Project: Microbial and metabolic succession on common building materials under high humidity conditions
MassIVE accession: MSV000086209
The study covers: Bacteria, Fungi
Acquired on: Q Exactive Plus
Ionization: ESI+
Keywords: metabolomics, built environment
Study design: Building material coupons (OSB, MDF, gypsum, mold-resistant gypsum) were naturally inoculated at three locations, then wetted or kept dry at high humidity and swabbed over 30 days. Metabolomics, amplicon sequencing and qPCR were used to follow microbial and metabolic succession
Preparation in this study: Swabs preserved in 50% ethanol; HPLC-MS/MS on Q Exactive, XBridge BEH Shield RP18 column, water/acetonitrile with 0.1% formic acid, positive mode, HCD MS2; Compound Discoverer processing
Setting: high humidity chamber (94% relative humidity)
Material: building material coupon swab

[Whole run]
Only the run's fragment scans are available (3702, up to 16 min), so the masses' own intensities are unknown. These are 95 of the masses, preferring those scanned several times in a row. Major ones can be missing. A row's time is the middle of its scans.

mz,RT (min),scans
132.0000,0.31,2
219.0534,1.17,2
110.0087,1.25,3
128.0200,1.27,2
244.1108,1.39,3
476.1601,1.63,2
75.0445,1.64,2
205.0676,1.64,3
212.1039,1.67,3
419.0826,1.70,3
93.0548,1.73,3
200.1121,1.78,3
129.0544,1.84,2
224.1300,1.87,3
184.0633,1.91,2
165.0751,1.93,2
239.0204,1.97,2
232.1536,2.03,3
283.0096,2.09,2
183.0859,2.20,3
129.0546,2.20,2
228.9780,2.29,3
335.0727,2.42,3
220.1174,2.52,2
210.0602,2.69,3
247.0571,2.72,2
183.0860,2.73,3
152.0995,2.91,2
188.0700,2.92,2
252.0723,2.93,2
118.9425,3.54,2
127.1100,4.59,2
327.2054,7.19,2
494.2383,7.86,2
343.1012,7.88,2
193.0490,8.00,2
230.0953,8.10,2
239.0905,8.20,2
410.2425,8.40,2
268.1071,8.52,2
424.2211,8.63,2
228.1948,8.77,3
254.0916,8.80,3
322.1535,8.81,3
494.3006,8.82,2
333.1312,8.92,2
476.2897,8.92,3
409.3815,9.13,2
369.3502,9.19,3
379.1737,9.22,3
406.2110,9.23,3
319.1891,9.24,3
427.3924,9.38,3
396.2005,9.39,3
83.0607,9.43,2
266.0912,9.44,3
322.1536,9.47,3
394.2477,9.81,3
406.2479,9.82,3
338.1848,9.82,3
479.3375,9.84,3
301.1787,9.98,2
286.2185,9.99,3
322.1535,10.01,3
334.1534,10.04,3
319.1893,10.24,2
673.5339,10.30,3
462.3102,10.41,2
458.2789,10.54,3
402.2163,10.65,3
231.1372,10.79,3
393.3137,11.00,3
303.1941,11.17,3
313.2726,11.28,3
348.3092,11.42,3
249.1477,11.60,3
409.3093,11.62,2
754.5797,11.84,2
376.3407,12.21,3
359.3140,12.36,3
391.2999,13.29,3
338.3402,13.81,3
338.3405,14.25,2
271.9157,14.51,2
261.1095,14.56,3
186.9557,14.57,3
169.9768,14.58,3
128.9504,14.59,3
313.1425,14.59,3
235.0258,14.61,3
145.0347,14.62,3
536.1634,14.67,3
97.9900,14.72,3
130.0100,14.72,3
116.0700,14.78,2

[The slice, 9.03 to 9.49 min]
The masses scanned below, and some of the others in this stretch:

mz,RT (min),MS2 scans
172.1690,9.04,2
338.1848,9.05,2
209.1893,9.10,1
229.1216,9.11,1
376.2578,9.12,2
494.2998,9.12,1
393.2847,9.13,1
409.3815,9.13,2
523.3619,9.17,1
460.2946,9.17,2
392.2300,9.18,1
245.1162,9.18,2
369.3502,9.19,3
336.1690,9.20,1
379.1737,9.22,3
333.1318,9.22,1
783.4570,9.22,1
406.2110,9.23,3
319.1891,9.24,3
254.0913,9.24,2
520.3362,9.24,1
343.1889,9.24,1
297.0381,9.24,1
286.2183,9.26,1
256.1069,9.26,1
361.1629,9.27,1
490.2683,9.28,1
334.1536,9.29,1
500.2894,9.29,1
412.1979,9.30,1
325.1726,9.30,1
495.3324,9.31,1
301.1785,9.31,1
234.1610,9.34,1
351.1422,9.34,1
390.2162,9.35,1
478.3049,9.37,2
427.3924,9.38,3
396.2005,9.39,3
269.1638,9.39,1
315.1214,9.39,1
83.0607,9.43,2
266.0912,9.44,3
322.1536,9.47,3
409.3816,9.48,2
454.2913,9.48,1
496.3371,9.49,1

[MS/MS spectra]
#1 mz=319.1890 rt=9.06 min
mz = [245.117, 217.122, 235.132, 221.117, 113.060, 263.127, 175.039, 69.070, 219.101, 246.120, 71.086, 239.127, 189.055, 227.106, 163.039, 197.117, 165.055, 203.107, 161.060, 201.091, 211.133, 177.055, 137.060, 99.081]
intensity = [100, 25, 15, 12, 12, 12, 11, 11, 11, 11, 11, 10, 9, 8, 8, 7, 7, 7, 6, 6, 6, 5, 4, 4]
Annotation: The ion is C19H27O4+. (p = 1.00).
Annotated peaks:
  69.070 = C5H9+
  71.086 = C5H11+
  99.081 = C6H11O+
  113.060 = C6H9O2+
  137.060 = C8H9O2+
  161.060 = C10H9O2+
  163.039 = C9H7O3+
  165.055 = C9H9O3+
  175.039 = C10H7O3+
  177.055 = C10H9O3+
  189.055 = C11H9O3+
  197.117 = C11H17O3+
  201.091 = C13H13O2+
  203.107 = C13H15O2+
  211.133 = C12H19O3+
  217.122 = C14H17O2+
  219.101 = C13H15O3+
  221.117 = C13H17O3+
  235.132 = C14H19O3+
  239.127 = C13H19O4+
  245.117 = C15H17O3+
  263.127 = C15H19O4+

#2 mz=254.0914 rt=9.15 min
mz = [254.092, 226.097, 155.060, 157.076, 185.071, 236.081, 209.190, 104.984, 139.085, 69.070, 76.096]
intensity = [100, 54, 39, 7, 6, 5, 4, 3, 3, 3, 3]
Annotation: C14H12N3O2+; most likely C14H11N3O2 as [M+H]+. No structure assigned. (p = 0.91).
Chance of each structure for C14H11N3O2 [M+H]+:
  Cc1nc(O)c(C=C2C=Nc3ccccc32)[nH]c1=O (in silico) (0.23)
  none of these (0.77)
Annotated peaks:
  155.060 = C10H7N2+
  157.076 = C10H9N2+
  185.071 = C11H9N2O+
  226.097 = C13H12N3O+
  236.081 = C14H10N3O+
  254.092 = C14H12N3O2+ precursor

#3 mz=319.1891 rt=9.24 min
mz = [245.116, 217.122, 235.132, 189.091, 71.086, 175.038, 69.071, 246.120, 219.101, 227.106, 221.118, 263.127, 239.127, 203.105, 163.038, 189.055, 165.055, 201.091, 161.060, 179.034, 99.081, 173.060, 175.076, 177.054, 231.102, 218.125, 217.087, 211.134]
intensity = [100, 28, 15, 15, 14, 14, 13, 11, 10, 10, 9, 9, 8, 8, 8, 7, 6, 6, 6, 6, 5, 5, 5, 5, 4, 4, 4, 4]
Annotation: The ion is C19H27O4+. (p = 1.00).
Annotated peaks:
  69.071 = C5H9+
  71.086 = C5H11+
  99.081 = C6H11O+
  161.060 = C10H9O2+
  163.038 = C9H7O3+
  165.055 = C9H9O3+
  173.060 = C11H9O2+
  175.038 = C10H7O3+
  175.076 = C11H11O2+
  177.054 = C10H9O3+
  179.034 = C9H7O4+
  189.055 = C11H9O3+
  189.091 = C12H13O2+
  201.091 = C13H13O2+
  203.105 = C13H15O2+
  217.122 = C14H17O2+
  219.101 = C13H15O3+
  221.118 = C13H17O3+
  231.102 = C14H15O3+
  235.132 = C14H19O3+
  239.127 = C13H19O4+
  245.116 = C15H17O3+
  263.127 = C15H19O4+

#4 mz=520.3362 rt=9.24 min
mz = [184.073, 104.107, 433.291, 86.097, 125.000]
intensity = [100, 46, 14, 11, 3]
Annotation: [M+H]+ of LPC 18:2, C26H50NO7P (rule-based lipid annotation). Double-bond position and branching are not determined.
Annotated peaks:
  86.097 = C5H12N+
  104.107 = C5H14NO+
  184.073 = C5H15NO4P+

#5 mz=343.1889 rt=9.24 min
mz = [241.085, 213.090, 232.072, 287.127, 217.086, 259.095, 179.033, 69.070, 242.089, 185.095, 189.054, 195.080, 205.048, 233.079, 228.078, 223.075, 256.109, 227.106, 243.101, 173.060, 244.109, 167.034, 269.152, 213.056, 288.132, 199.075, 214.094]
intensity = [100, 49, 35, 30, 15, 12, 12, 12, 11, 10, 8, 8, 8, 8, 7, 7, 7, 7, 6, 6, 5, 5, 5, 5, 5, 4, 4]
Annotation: The ion is C21H27O4+. (p = 0.94).
Annotated peaks:
  69.070 = C5H9+
  167.034 = C8H7O4+
  173.060 = C11H9O2+
  179.033 = C9H7O4+
  185.095 = C13H13O+
  189.054 = C11H9O3+
  195.080 = C14H11O+
  199.075 = C13H11O2+
  205.048 = C11H9O4+
  213.056 = C13H9O3+
  213.090 = C14H13O2+
  217.086 = C13H13O3+
  227.106 = C15H15O2+
  232.072 = C13H12O4+•
  233.079 = C13H13O4+
  241.085 = C15H13O3+
  243.101 = C15H15O3+
  259.095 = C15H15O4+
  269.152 = C18H21O2+
  287.127 = C17H19O4+

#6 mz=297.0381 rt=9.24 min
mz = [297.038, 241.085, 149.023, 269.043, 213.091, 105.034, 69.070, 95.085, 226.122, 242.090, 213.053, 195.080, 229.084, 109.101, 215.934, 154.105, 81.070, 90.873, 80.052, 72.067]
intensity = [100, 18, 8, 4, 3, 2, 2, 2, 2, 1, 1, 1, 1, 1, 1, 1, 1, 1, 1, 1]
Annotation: Mass differences fit CO to 269.043. Low-mass fragments fit 95.085 C7H11+, 81.070 C6H9+, 69.070 C5H9+.

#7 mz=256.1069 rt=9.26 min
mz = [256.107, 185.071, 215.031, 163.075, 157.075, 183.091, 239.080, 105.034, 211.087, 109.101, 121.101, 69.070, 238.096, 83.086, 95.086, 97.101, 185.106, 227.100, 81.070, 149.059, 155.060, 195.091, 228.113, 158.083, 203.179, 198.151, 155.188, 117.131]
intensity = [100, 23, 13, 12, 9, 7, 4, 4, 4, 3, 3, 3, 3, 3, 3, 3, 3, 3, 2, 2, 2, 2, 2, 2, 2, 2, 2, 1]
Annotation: C14H14N3O2+; most likely C14H13N3O2 as [M+H]+. No structure assigned. (p = 0.89).
Chance of each structure for C14H13N3O2 [M+H]+:
  3-(1H-indol-3-ylmethylidene)-6-methylpiperazine-2,5-dione, CC1NC(=O)C(=Cc2c[nH]c3ccccc23)NC1=O (0.31)
  none of these (0.69)
Annotated peaks:
  69.070 = C5H9+
  81.070 = C6H9+
  105.034 = C7H5O+
  149.059 = C9H9O2+
  155.060 = C10H7N2+
  157.075 = C10H9N2+
  163.075 = C10H11O2+
  183.091 = C12H11N2+
  185.071 = C11H9N2O+
  185.106 = C12H13N2+
  195.091 = C13H11N2+
  211.087 = C13H11N2O+
  228.113 = C13H14N3O+
  239.080 = C14H11N2O2+
  256.107 = C14H14N3O2+ precursor

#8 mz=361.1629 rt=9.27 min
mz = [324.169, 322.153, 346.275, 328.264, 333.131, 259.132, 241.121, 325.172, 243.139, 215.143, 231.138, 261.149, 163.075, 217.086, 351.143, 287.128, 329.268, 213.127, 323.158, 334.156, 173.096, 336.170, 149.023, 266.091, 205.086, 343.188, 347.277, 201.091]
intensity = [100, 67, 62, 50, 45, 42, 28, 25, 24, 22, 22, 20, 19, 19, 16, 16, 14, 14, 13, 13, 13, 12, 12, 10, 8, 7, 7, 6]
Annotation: Ion formula probably C20H25O6+. Some main peaks are unassigned, so the spectrum may be mixed.

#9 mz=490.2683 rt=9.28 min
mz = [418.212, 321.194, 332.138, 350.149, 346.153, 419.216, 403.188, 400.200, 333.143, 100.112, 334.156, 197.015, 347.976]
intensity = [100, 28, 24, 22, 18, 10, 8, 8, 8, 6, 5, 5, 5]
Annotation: Ion formula probably C29H36N3O4+. (p = 0.58).
Annotated peaks:
  100.112 = C6H14N+
  321.194 = C21H25N2O+
  332.138 = C20H18N3O2+
  334.156 = C20H20N3O2+
  346.153 = C21H20N3O2+
  350.149 = C20H20N3O3+
  400.200 = C25H26N3O2+
  418.212 = C25H28N3O3+

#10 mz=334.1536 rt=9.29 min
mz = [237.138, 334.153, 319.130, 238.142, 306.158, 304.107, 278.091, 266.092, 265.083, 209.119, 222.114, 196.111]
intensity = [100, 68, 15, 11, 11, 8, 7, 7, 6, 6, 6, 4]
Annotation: The ion is C20H20N3O2+. Possibly formed in the source. (p = 0.96).
Annotated peaks:
  196.111 = C14H14N+
  237.138 = C16H17N2+
  266.092 = C15H12N3O2+
  278.091 = C16H12N3O2+
  304.107 = C18H14N3O2+
  306.158 = C19H20N3O+
  319.130 = C19H17N3O2+•
  334.153 = C20H20N3O2+ precursor

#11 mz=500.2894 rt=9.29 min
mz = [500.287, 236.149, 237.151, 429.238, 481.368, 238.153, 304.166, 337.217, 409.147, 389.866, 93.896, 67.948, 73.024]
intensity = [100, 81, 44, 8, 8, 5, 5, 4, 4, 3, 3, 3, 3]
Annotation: C29H39N3NaO3+; most likely C29H39N3O3 as [M+Na]+. No structure assigned. Another ion of the same compound would help confirm this. (p = 0.83).
Annotated peaks:
  237.151 = C17H19N+•
  337.217 = C23H29O2+
  500.287 = C29H39N3NaO3+ precursor

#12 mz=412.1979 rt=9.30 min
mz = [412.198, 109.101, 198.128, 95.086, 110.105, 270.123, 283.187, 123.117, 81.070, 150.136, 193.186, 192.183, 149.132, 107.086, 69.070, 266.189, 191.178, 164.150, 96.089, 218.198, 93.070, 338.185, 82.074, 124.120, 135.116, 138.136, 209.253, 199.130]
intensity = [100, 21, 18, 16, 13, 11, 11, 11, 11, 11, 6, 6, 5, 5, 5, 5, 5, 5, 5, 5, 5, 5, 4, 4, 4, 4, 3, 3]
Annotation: C24H27N3NaO2+; most likely C24H27N3O2 as [M+Na]+. No structure assigned. Another ion of the same compound would help confirm this. (p = 0.84).
Annotated peaks:
  69.070 = C5H9+
  81.070 = C6H9+
  93.070 = C7H9+
  95.086 = C7H11+
  107.086 = C8H11+
  109.101 = C8H13+
  123.117 = C9H15+
  135.116 = C10H15+
  149.132 = C11H17+
  191.178 = C14H23+
  198.128 = C14H16N+
  412.198 = C24H27N3NaO2+ precursor

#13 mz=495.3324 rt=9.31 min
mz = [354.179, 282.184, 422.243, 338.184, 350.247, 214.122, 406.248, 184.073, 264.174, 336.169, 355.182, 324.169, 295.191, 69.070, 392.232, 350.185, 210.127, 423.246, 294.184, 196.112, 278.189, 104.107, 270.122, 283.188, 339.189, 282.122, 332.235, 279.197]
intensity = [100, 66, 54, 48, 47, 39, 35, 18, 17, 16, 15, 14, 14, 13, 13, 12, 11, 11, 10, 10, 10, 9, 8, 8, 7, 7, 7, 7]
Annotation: Elutes with scan 11, and together they fit one molecule, C29H39N3O3, as [M+Na]+ there and [M+NH4]+ here. Tentatively 29-hydroxyechinulin, C=CC(C)(C)c1[nH]c2c(CC=C(C)CO)cc(CC=C(C)C)cc2c1CC1NC(=O)C(C)NC1=O or a related isomer (C29H39N3O3, [M+NH4]+). (p = 0.51).
Chance of each structure for C29H39N3O3 [M+NH4]+:
  29-hydroxyechinulin, C=CC(C)(C)c1[nH]c2c(CC=C(C)CO)cc(CC=C(C)C)cc2c1CC1NC(=O)C(C)NC1=O (0.11)
  none of these (0.89)
Annotated peaks:
  69.070 = C5H9+
  104.107 = C5H14NO+
  196.112 = C14H14N+
  210.127 = C15H16N+
  214.122 = C14H16NO+
  264.174 = C19H22N+
  270.122 = C15H16N3O2+
  278.189 = C20H24N+
  282.122 = C16H16N3O2+
  282.184 = C19H24NO+
  295.191 = C18H23N4+
  324.169 = C19H22N3O2+
  332.235 = C24H30N+
  336.169 = C20H22N3O2+
  338.184 = C20H24N3O2+
  350.185 = C21H24N3O2+
  350.247 = C24H32NO+
  354.179 = C20H24N3O3+
  392.232 = C24H30N3O2+
  406.248 = C25H32N3O2+
  422.243 = C25H32N3O3+

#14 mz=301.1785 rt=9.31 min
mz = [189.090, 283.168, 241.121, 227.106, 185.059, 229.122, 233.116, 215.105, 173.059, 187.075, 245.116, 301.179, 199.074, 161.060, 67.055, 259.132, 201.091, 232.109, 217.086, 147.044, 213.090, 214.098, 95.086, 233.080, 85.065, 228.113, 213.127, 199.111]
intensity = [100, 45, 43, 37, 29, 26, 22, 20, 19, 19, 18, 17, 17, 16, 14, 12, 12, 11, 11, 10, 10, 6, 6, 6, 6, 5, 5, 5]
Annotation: The ion is C19H25O3+. (p = 1.00).
Annotated peaks:
  67.055 = C5H7+
  85.065 = C5H9O+
  95.086 = C7H11+
  147.044 = C9H7O2+
  161.060 = C10H9O2+
  173.059 = C11H9O2+
  185.059 = C12H9O2+
  187.075 = C12H11O2+
  189.090 = C12H13O2+
  199.074 = C13H11O2+
  199.111 = C14H15O+
  201.091 = C13H13O2+
  213.090 = C14H13O2+
  213.127 = C15H17O+
  215.105 = C14H15O2+
  217.086 = C13H13O3+
  227.106 = C15H15O2+
  229.122 = C15H17O2+
  232.109 = C14H16O3+•
  233.116 = C14H17O3+
  241.121 = C16H17O2+
  245.116 = C15H17O3+
  259.132 = C16H19O3+
  283.168 = C19H23O2+
  301.179 = C19H25O3+ precursor

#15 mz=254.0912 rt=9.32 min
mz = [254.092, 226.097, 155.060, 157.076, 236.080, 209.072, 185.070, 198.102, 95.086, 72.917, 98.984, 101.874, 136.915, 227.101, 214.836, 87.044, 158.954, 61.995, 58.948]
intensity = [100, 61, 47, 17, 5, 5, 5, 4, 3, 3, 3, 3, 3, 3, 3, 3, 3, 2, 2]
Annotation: The ion is C14H12N3O2+. (p = 1.00).
Annotated peaks:
  87.044 = C4H7O2+
  155.060 = C10H7N2+
  157.076 = C10H9N2+
  185.070 = C11H9N2O+
  198.102 = C12H12N3+
  209.072 = C13H9N2O+
  226.097 = C13H12N3O+
  254.092 = C14H12N3O2+ precursor

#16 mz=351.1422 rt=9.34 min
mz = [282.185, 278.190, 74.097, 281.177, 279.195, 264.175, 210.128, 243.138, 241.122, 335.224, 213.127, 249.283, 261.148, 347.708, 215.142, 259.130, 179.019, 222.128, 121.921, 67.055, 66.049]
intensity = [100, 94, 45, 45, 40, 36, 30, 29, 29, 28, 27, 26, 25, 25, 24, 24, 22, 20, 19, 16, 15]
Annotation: Low-mass fragments fit 74.097 C4H12N+, 67.055 C5H7+.

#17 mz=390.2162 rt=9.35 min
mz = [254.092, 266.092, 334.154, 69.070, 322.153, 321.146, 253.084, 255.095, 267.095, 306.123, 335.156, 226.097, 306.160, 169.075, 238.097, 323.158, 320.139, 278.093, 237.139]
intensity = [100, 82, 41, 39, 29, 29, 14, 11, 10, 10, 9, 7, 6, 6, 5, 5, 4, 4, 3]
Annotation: C24H28N3O2+; most likely C24H27N3O2 as [M+H]+. No structure assigned. (p = 1.00).
Chance of each structure for C24H27N3O2 [M+H]+:
  C=CC(C)(C)c1[nH]c2c(CC=C(C)C)cccc2c1C=c1nc(O)c(=C)[nH]c1=O (0.12)
  C=CC(C)(C)c1[nH]c2cc(CC=C(C)C)ccc2c1C=c1nc(O)c(=C)nc1O (0.10)
  C=CC(C)(C)c1[nH]c2ccc(CC=C(C)C)cc2c1C=c1nc(O)c(=C)[nH]c1=O (0.07)
  none of these (0.71)
Annotated peaks:
  69.070 = C5H9+
  169.075 = C11H9N2+
  226.097 = C13H12N3O+
  238.097 = C14H12N3O+
  253.084 = C14H11N3O2+•
  254.092 = C14H12N3O2+
  266.092 = C15H12N3O2+
  306.123 = C18H16N3O2+
  306.160 = C19H20N3O+
  320.139 = C19H18N3O2+
  321.146 = C19H19N3O2+•
  322.153 = C19H20N3O2+
  334.154 = C20H20N3O2+

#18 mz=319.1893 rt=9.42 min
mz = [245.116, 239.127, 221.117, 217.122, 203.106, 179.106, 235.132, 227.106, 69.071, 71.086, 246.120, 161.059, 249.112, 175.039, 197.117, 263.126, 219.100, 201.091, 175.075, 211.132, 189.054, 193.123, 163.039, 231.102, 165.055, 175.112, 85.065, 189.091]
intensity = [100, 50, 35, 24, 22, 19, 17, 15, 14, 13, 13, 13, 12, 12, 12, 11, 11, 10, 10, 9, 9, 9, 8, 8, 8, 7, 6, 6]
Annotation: C19H27O4+; most likely C19H26O4 as [M+H]+. No structure assigned. (p = 0.72).
Annotated peaks:
  69.071 = C5H9+
  71.086 = C5H11+
  85.065 = C5H9O+
  161.059 = C10H9O2+
  163.039 = C9H7O3+
  165.055 = C9H9O3+
  175.039 = C10H7O3+
  175.075 = C11H11O2+
  175.112 = C12H15O+
  179.106 = C11H15O2+
  189.054 = C11H9O3+
  189.091 = C12H13O2+
  193.123 = C12H17O2+
  197.117 = C11H17O3+
  201.091 = C13H13O2+
  203.106 = C13H15O2+
  211.132 = C12H19O3+
  217.122 = C14H17O2+
  219.100 = C13H15O3+
  221.117 = C13H17O3+
  231.102 = C14H15O3+
  235.132 = C14H19O3+
  239.127 = C13H19O4+
  245.116 = C15H17O3+
  249.112 = C14H17O4+
  263.126 = C15H19O4+

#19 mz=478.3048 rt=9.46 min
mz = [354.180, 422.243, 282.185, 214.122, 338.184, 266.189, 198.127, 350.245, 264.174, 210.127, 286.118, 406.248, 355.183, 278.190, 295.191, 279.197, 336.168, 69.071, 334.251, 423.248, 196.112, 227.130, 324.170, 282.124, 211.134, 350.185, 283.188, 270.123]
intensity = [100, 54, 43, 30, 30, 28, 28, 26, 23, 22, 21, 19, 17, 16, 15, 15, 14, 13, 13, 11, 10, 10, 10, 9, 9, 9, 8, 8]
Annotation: Comes out with scan 13, and the two masses fit one molecule, C29H39N3O3, as [M+NH4]+ there and [M+H]+ here. Tentatively 29-hydroxyechinulin, C=CC(C)(C)c1[nH]c2c(CC=C(C)CO)cc(CC=C(C)C)cc2c1CC1NC(=O)C(C)NC1=O or a related isomer (C29H39N3O3, [M+H]+). (p = 0.51).
Annotated peaks:
  69.071 = C5H9+
  196.112 = C14H14N+
  198.127 = C14H16N+
  210.127 = C15H16N+
  214.122 = C14H16NO+
  227.130 = C15H17NO+•
  264.174 = C19H22N+
  266.189 = C19H24N+
  270.123 = C15H16N3O2+
  278.190 = C20H24N+
  279.197 = C20H25N+•
  282.124 = C16H16N3O2+
  282.185 = C19H24NO+
  286.118 = C15H16N3O3+
  295.191 = C20H25NO+•
  324.170 = C19H22N3O2+
  338.184 = C20H24N3O2+
  350.185 = C21H24N3O2+
  350.245 = C19H32N3O3+
  354.180 = C20H24N3O3+
  406.248 = C25H32N3O2+
  422.243 = C25H32N3O3+

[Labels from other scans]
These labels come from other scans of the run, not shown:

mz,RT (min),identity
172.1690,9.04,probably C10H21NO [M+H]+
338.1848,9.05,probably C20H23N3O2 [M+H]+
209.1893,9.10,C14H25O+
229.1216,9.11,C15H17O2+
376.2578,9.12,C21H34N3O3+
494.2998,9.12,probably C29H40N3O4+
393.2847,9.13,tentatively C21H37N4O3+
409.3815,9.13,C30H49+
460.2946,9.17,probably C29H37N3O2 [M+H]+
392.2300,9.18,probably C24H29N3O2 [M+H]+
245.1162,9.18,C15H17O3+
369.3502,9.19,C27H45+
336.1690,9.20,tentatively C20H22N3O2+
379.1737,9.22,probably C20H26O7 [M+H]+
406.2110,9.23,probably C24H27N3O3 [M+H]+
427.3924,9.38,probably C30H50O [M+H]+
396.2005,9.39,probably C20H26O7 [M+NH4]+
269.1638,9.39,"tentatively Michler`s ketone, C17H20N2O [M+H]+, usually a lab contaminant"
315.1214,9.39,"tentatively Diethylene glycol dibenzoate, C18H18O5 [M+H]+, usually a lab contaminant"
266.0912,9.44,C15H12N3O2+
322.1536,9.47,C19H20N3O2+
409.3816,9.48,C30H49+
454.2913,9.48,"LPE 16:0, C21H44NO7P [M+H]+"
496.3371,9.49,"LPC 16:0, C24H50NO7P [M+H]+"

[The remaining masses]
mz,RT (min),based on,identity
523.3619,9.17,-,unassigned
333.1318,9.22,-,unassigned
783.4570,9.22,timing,probably [2M+H]+ of the molecule that gives 392.2300 (C24H29N3O2)
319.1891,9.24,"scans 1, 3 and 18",probably C19H26O4 [M+H]+
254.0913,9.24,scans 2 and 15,probably C14H11N3O2 [M+H]+
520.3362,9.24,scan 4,"LPC 18:2, C26H50NO7P [M+H]+"
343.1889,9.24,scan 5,C21H27O4+
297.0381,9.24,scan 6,unassigned
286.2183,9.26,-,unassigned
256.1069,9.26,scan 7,probably C14H13N3O2 [M+H]+
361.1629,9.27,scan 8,tentatively C20H25O6+ (the spectrum may be mixed)
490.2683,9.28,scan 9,tentatively C29H36N3O4+
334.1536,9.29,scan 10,probably C20H20N3O2+
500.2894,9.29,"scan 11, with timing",probably [M+Na]+ of the molecule that gives 478.3049 (tentatively 29-hydroxyechinulin or an isomer)
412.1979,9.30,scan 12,probably C24H27N3O2 [M+Na]+
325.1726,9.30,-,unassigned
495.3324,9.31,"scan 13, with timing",probably [M+NH4]+ of the molecule that gives 478.3049 (tentatively 29-hydroxyechinulin or an isomer)
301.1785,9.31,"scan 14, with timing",probably [M+H-H2O]+ of the molecule that gives 319.1891 (C19H26O4)
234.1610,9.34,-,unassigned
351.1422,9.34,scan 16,unassigned
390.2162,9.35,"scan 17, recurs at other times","probably C24H27N3O2 [M+H]+ (perhaps background, or a peak's tail)"
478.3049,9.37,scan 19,"tentatively 29-hydroxyechinulin or an isomer, C29H39N3O3 [M+H]+"
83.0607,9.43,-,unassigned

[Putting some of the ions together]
- At 9.18 min, 2 masses probably come from one molecule, C24H29N3O2: 392.2300 [M+H]+ and 783.4570 [2M+H]+.
- At 9.24 min, 2 masses probably come from one molecule, C19H26O4: 319.1891 [M+H]+ and 301.1785 [M+H-H2O]+.
- At 9.37 min, 3 masses probably come from one molecule, tentatively 29-hydroxyechinulin or an isomer (C29H39N3O3): 478.3049 [M+H]+, 500.2894 [M+Na]+ and 495.3324 [M+NH4]+.